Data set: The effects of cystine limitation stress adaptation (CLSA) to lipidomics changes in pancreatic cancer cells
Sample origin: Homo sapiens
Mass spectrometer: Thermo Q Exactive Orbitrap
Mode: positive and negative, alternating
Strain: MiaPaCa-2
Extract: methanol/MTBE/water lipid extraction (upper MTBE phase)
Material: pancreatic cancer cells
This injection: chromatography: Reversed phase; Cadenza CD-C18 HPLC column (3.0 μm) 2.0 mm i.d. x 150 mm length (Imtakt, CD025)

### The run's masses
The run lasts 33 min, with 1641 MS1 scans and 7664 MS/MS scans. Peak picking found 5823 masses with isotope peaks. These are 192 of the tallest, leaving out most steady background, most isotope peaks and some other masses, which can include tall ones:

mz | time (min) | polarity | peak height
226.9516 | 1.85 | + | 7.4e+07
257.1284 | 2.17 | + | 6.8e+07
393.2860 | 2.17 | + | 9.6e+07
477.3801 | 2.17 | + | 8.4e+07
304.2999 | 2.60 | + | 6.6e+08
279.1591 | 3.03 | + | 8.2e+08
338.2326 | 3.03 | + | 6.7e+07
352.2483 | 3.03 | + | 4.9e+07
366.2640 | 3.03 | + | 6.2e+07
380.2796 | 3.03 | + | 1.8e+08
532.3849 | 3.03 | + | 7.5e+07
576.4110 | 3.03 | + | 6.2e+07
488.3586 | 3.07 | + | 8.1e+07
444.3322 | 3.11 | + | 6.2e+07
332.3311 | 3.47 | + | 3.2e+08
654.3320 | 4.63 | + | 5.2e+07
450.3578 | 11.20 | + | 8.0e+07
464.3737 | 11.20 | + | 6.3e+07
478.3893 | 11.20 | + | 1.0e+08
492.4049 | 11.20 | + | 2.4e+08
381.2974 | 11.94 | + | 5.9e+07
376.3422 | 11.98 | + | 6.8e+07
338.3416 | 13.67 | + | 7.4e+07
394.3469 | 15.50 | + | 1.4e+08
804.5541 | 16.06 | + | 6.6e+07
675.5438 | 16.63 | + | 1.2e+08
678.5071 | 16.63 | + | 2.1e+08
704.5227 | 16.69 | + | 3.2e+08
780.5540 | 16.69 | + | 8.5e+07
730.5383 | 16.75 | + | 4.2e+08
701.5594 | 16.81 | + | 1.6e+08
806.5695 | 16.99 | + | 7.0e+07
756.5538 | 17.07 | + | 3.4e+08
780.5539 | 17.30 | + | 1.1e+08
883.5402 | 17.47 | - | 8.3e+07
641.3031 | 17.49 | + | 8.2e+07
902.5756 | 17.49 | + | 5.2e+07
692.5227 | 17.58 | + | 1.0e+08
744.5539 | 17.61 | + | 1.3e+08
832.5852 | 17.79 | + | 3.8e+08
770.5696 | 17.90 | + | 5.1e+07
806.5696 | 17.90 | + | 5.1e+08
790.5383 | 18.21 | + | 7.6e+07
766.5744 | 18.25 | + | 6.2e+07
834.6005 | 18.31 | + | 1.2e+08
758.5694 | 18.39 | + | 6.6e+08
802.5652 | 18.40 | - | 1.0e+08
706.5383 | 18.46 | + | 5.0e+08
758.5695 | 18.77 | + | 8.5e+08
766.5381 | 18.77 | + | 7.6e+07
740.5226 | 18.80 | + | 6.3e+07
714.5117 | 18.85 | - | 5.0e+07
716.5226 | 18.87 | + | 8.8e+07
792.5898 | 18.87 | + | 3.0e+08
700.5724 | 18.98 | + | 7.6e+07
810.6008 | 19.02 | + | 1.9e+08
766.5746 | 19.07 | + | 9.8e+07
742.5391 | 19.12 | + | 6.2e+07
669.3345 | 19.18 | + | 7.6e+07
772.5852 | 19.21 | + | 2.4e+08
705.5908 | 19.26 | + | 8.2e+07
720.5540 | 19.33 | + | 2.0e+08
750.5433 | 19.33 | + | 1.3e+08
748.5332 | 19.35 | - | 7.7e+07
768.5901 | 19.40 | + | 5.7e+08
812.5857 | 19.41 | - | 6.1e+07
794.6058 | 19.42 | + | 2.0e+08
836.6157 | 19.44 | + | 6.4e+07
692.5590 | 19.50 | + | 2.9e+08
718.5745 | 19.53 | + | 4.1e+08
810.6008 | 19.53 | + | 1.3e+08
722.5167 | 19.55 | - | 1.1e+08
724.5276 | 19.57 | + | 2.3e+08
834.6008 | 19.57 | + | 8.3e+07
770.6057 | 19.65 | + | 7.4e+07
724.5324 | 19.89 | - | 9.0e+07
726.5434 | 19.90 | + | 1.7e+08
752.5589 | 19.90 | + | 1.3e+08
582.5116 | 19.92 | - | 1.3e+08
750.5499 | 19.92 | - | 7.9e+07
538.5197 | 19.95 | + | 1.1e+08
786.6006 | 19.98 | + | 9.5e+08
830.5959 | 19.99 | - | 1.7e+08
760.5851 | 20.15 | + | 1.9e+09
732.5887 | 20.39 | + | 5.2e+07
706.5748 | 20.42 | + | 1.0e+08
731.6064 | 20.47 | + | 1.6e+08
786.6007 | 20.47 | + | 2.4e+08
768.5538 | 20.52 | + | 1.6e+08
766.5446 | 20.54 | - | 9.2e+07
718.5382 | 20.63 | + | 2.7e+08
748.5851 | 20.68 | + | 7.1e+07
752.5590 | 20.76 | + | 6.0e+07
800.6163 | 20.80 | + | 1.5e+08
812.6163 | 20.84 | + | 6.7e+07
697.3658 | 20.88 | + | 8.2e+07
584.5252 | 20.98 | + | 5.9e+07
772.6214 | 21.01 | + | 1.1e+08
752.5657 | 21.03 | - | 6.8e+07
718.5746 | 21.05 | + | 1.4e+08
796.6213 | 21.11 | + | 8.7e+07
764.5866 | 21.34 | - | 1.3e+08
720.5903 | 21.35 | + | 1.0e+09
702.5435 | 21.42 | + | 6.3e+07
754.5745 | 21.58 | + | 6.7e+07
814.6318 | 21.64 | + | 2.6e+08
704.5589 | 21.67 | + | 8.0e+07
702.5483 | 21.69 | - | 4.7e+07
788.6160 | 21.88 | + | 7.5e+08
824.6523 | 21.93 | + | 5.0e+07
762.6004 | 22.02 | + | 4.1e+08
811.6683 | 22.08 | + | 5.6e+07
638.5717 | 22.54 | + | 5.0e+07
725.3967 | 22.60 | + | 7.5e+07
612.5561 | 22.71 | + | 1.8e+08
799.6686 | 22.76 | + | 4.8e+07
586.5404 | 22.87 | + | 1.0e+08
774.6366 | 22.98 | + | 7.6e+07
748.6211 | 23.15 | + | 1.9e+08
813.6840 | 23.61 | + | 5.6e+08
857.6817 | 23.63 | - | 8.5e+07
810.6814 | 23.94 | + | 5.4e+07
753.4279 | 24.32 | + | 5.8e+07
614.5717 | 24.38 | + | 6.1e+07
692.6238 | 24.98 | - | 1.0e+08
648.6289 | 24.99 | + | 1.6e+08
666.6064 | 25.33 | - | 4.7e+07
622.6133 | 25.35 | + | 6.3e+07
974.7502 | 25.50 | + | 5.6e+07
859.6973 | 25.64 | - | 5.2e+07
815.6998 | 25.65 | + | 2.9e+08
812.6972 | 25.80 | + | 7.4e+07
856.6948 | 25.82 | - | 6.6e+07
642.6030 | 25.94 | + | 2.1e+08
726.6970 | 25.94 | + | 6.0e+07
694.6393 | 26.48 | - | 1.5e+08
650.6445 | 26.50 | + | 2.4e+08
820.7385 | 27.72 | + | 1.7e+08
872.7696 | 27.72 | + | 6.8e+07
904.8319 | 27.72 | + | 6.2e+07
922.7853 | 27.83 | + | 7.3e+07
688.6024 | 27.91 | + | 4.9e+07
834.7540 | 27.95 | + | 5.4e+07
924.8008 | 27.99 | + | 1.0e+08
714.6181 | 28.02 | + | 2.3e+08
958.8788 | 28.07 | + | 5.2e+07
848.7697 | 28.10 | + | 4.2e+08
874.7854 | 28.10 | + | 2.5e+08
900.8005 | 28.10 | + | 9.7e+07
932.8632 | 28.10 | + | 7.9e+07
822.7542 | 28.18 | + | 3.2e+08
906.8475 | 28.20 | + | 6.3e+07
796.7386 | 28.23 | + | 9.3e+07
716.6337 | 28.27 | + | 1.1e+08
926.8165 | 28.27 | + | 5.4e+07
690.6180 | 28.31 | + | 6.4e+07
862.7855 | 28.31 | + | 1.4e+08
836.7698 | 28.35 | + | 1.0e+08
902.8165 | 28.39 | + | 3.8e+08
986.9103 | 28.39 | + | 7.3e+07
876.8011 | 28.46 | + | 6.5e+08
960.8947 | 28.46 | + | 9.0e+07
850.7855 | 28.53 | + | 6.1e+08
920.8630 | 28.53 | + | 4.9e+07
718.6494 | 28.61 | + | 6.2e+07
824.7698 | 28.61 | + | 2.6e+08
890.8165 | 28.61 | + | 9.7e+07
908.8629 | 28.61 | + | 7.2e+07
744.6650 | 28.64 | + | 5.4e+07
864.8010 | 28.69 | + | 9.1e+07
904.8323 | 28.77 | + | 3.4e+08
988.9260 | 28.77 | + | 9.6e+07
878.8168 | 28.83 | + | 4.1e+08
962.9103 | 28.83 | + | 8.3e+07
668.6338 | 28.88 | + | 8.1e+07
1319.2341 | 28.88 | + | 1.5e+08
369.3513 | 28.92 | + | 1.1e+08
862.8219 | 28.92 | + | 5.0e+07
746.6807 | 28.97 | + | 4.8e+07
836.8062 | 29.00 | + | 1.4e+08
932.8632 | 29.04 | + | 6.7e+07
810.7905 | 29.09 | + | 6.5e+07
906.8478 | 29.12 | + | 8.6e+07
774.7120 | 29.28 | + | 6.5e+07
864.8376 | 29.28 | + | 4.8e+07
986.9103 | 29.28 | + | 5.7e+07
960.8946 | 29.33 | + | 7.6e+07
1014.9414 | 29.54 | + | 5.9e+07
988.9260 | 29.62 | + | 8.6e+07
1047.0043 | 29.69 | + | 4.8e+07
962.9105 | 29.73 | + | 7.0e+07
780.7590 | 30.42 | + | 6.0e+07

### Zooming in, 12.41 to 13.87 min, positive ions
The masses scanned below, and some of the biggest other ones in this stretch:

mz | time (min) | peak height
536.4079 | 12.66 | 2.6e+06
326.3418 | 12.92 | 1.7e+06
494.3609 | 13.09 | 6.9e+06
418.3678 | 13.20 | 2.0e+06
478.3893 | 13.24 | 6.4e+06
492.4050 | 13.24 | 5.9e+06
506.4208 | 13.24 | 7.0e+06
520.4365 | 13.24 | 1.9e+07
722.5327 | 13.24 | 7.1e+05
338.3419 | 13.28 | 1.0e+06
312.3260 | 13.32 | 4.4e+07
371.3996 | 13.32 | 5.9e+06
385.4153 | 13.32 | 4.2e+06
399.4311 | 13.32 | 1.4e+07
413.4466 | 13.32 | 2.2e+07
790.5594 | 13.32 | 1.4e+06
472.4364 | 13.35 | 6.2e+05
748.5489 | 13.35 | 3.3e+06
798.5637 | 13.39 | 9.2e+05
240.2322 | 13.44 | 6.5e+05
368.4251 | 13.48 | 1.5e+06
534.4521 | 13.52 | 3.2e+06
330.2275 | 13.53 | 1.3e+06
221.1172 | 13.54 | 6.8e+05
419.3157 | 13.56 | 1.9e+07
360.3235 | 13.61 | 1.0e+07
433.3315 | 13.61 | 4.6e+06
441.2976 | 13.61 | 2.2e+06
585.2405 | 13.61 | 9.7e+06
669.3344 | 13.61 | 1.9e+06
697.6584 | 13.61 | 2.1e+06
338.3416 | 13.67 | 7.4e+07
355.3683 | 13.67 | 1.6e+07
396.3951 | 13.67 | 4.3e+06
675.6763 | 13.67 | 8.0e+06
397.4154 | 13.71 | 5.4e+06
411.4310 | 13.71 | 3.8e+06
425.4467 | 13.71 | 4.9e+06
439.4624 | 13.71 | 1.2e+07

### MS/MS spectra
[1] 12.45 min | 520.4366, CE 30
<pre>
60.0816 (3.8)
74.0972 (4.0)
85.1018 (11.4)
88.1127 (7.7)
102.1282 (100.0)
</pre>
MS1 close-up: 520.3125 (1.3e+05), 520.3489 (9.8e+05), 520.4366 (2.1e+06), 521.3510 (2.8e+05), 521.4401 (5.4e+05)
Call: Formula only (level 4): ion C32H58NO4+; adduct uncertain.
Peaks:
102.1282 C6H16N+
88.1127 C5H14N+
85.1018 C6H13+
74.0972 C4H12N+

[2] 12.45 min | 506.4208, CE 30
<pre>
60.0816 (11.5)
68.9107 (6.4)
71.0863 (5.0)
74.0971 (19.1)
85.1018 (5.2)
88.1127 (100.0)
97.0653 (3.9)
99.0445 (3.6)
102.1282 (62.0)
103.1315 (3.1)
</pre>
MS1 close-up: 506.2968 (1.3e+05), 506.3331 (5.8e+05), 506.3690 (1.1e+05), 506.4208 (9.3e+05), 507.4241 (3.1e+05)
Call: Best ion formula, uncertain: C31H56NO4+. The call may need more than this one scan. Estimated probability 0.69.
Peaks:
85.1018 C6H13+
71.0863 C5H11+

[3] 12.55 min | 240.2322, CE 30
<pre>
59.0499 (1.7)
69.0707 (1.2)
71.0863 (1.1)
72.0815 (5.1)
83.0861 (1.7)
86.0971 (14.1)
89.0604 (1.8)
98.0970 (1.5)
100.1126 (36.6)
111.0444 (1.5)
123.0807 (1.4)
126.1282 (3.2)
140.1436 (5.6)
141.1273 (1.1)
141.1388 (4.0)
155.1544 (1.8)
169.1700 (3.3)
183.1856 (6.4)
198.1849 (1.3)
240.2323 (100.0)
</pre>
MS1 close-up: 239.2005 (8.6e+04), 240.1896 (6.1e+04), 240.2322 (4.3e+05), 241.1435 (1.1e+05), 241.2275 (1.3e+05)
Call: Likely formula C15H29NO ([M+H]+, ion C15H30NO+). Estimated probability 0.75.
Peaks:
240.2323 C15H30NO+ precursor
140.1436 C9H18N+ (C6H12O lost)
126.1282 C8H16N+ (C7H14O lost)
100.1126 C6H14N+ (C9H16O lost)
98.0970 C6H12N+ (C9H18O lost)
86.0971 C5H12N+ (C10H18O lost)
83.0861 C6H11+ (C9H19NO lost)
72.0815 C4H10N+ (C11H20O lost)
59.0499 C3H7O+ (C12H23N lost)

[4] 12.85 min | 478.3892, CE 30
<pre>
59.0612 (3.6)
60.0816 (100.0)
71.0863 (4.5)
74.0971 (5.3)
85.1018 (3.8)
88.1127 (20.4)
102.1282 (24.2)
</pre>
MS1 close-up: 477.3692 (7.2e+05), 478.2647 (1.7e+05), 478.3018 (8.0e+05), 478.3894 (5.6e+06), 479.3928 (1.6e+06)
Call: Best ion formula, uncertain: C29H52NO4+. Estimated probability 0.84.
Peaks:
71.0863 C5H11+

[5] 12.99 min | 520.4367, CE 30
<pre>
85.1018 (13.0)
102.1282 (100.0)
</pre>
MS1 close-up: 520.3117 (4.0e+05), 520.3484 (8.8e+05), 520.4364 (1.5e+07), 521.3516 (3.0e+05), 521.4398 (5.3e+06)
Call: Level 4: C32H58NO4+.
Peaks:
102.1282 C6H16N+
85.1018 C6H13+

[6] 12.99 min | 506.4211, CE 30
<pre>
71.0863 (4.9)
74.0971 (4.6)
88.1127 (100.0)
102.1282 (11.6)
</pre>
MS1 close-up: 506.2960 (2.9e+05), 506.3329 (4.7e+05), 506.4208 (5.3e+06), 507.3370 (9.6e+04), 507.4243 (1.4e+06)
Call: Best ion formula, uncertain: C31H56NO4+. A better scan would help confirm this. Estimated probability 0.69.
Peaks:
102.1282 C6H16N+
88.1127 C5H14N+
74.0971 C4H12N+
71.0863 C5H11+

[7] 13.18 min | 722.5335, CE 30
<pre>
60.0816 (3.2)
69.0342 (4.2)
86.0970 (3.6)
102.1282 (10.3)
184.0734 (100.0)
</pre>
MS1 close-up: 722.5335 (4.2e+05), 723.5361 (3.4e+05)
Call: Tentatively the lipid PC 30:0;O (C38H76NO9P, [M+H]+). Estimated probability 0.73.
Peaks:
184.0734 C5H15NO4P+
102.1282 C6H16N+
69.0342 C4H5O+

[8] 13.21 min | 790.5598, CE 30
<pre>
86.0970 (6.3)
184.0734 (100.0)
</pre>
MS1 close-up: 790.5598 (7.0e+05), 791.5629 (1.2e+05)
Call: Likely formula C42H80NO10P ([M+H]+, ion C42H81NO10P+). Estimated probability 0.94.
Peaks:
184.0734 C5H15NO4P+
86.0970 C5H12N+

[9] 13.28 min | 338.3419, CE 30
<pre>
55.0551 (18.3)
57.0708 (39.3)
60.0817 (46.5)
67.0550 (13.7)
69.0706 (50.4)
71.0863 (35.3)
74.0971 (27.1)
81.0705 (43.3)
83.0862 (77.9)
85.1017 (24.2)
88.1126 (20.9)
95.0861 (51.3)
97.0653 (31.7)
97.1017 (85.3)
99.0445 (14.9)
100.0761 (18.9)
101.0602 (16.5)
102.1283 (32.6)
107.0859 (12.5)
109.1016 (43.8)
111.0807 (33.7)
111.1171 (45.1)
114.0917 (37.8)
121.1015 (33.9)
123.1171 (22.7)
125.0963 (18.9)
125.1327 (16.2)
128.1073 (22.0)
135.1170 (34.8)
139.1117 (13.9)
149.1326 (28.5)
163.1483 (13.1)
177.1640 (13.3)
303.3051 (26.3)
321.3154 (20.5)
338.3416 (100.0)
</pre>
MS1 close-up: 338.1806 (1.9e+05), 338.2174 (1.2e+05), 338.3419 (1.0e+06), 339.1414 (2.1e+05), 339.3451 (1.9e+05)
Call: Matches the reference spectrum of FA 22:1 amide: C22H43NO, ion [M+H]+. Double-bond position and branching are not determined.
Peaks:
338.3416 C22H44NO+ precursor
321.3154 C22H41O+ (NH3 lost)
303.3051 C22H39+ (H2O + NH3 lost)
177.1640 C13H21+
163.1483 C12H19+
149.1326 C11H17+
139.1117 C9H15O+ (C13H29N lost)
135.1170 C10H15+
128.1073 C7H14NO+
125.1327 C9H17+
125.0963 C8H13O+
123.1171 C9H15+
121.1015 C9H13+
114.0917 C6H12NO+
111.1171 C8H15+
111.0807 C7H11O+
109.1016 C8H13+
107.0859 C8H11+
100.0761 C5H10NO+
97.1017 C7H13+
97.0653 C6H9O+
95.0861 C7H11+
85.1017 C6H13+
83.0862 C6H11+
81.0705 C6H9+
71.0863 C5H11+
69.0706 C5H9+
67.0550 C5H7+
57.0708 C4H9+
55.0551 C4H7+

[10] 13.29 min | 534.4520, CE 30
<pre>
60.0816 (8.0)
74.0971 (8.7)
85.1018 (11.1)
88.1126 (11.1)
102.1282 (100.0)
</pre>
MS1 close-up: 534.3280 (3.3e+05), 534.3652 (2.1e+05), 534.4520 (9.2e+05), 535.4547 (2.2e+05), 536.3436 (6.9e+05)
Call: Level 4: C33H60NO4+.
Peaks:
102.1282 C6H16N+
88.1126 C5H14N+
85.1018 C6H13+
74.0971 C4H12N+
60.0816 C3H10N+

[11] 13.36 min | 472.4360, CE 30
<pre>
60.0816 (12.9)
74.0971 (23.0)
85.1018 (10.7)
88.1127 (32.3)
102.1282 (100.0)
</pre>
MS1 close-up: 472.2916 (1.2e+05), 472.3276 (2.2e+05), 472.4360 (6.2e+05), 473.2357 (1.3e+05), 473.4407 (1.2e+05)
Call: Precursor ion composition C28H58NO4+; no structure assigned.
Peaks:
102.1282 C6H16N+
88.1127 C5H14N+
85.1018 C6H13+
74.0971 C4H12N+
60.0816 C3H10N+

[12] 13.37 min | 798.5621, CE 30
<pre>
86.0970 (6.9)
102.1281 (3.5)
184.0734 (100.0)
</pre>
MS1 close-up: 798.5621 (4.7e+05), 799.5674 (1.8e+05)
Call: [M+H]+ of PC 36:4;O, C44H80NO9P. Estimated probability 0.98.
Peaks:
184.0734 C5H15NO4P+
86.0970 C5H12N+

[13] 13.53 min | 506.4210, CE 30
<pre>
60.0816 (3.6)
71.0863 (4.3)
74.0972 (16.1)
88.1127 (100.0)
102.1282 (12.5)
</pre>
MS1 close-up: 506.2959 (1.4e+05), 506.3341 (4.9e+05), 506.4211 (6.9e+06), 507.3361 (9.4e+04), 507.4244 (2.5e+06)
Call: Best ion formula, uncertain: C31H56NO4+. The call may need more than this one scan. Estimated probability 0.74.
Peaks:
71.0863 C5H11+

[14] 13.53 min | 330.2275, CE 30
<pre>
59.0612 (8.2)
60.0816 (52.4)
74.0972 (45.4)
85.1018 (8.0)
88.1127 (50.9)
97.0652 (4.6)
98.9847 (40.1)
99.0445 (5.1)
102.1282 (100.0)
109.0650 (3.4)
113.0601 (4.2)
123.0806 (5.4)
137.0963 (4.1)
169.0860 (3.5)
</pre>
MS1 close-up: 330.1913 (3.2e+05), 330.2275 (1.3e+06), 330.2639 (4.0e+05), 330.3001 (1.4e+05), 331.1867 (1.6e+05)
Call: Best ion formula, uncertain: C17H32NO5+. This ion alone may not settle the call. Estimated probability 0.83.
Peaks:
137.0963 C9H13O+ (C8H19NO4 lost)
123.0806 C8H11O+
113.0601 C6H9O2+
102.1282 C6H16N+
99.0445 C5H7O2+
97.0652 C6H9O+
88.1127 C5H14N+
85.1018 C6H13+
74.0972 C4H12N+
60.0816 C3H10N+

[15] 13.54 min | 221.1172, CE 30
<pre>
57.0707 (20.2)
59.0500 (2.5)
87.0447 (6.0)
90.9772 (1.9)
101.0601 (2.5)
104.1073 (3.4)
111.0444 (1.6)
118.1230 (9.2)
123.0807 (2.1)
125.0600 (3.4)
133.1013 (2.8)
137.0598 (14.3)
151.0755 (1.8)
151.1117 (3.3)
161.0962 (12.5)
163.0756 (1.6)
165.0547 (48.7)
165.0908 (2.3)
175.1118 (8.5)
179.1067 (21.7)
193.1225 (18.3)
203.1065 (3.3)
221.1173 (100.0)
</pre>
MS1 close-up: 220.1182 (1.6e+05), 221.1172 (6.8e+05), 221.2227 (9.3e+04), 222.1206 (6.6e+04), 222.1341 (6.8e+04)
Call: Likely formula C13H16O3 ([M+H]+, ion C13H17O3+). Estimated probability 0.80.
Peaks:
221.1173 C13H17O3+ precursor
203.1065 C13H15O2+ (H2O lost)
193.1225 C12H17O2+ (CO lost)
179.1067 C11H15O2+ (C2H2O lost)
175.1118 C12H15O+ (CH2O2 lost)
165.0908 C10H13O2+ (C3H4O lost)
165.0547 C9H9O3+ (C4H8 lost)
161.0962 C11H13O+ (C2H4O2 lost)
151.1117 C10H15O+ (C3H2O2 lost)
137.0598 C8H9O2+ (C5H8O lost)
133.1013 C10H13+ (C3H4O3 lost)
125.0600 C7H9O2+ (C6H8O lost)
123.0807 C8H11O+ (C5H6O2 lost)
101.0601 C5H9O2+ (C8H8O lost)
87.0447 C4H7O2+ (C9H10O lost)
59.0500 C3H7O+ (C10H10O2 lost)
57.0707 C4H9+ (C9H8O3 lost)

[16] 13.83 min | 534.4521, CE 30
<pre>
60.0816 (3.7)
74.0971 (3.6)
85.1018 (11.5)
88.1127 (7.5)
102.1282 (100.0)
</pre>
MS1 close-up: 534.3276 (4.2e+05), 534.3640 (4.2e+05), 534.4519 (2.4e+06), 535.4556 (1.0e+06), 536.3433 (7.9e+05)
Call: Precursor ion composition C33H60NO4+; no structure assigned.
Peaks:
102.1282 C6H16N+
88.1127 C5H14N+
85.1018 C6H13+

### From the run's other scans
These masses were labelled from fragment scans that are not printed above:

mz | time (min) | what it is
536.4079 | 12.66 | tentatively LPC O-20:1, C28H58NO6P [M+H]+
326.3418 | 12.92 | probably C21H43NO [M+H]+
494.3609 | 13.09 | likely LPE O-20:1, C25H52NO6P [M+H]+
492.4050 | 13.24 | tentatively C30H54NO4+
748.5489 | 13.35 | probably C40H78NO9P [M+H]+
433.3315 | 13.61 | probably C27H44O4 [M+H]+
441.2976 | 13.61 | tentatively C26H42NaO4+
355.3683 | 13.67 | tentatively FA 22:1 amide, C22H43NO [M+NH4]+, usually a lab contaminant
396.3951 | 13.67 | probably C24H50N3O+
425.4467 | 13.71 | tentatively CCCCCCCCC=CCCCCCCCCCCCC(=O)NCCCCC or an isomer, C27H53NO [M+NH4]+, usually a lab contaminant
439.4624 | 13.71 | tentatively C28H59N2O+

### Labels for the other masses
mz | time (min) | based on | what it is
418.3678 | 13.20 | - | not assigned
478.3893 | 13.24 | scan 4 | tentatively C29H52NO4+
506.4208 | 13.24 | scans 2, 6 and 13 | tentatively C31H56NO4+
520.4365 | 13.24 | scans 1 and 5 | C32H58NO4+
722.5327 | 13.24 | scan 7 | tentatively PC 30:0;O, C38H76NO9P [M+H]+
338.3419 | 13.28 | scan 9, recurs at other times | putatively FA 22:1 amide, C22H43NO [M+H]+, usually a lab contaminant (perhaps background, or a peak's tail)
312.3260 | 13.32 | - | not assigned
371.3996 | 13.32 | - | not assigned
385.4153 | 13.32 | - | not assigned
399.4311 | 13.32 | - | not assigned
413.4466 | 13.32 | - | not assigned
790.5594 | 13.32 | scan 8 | probably C42H80NO10P [M+H]+
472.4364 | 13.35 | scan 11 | C28H58NO4+
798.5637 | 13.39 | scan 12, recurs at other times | PC 36:4;O, C44H80NO9P [M+H]+ (perhaps background, or a peak's tail)
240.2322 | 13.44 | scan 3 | probably C15H29NO [M+H]+
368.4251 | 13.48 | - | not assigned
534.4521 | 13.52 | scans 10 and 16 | C33H60NO4+
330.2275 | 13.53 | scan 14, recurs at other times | tentatively C17H32NO5+ (perhaps background, or a peak's tail)
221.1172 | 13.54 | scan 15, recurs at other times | probably C13H16O3 [M+H]+ (perhaps background, or a peak's tail)
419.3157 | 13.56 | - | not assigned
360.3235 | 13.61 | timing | probably [M+Na]+ of the molecule that gives 355.3683 (tentatively FA 22:1 amide), usually a lab contaminant
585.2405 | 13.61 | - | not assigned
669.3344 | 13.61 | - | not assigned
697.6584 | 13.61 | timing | probably [2M+Na]+ of the molecule that gives 355.3683 (tentatively FA 22:1 amide), usually a lab contaminant
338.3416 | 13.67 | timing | probably [M+H]+ of the molecule that gives 355.3683 (tentatively FA 22:1 amide), usually a lab contaminant
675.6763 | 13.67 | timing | probably [2M+H]+ of the molecule that gives 355.3683 (tentatively FA 22:1 amide), usually a lab contaminant
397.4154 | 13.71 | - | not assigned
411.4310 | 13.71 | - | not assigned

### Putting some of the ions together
- At 13.67 min, 5 masses probably come from one molecule, tentatively FA 22:1 amide (C22H43NO), usually a lab contaminant: 355.3683 [M+NH4]+, 338.3416 [M+H]+, 360.3235 [M+Na]+, 675.6763 [2M+H]+ and 697.6584 [2M+Na]+.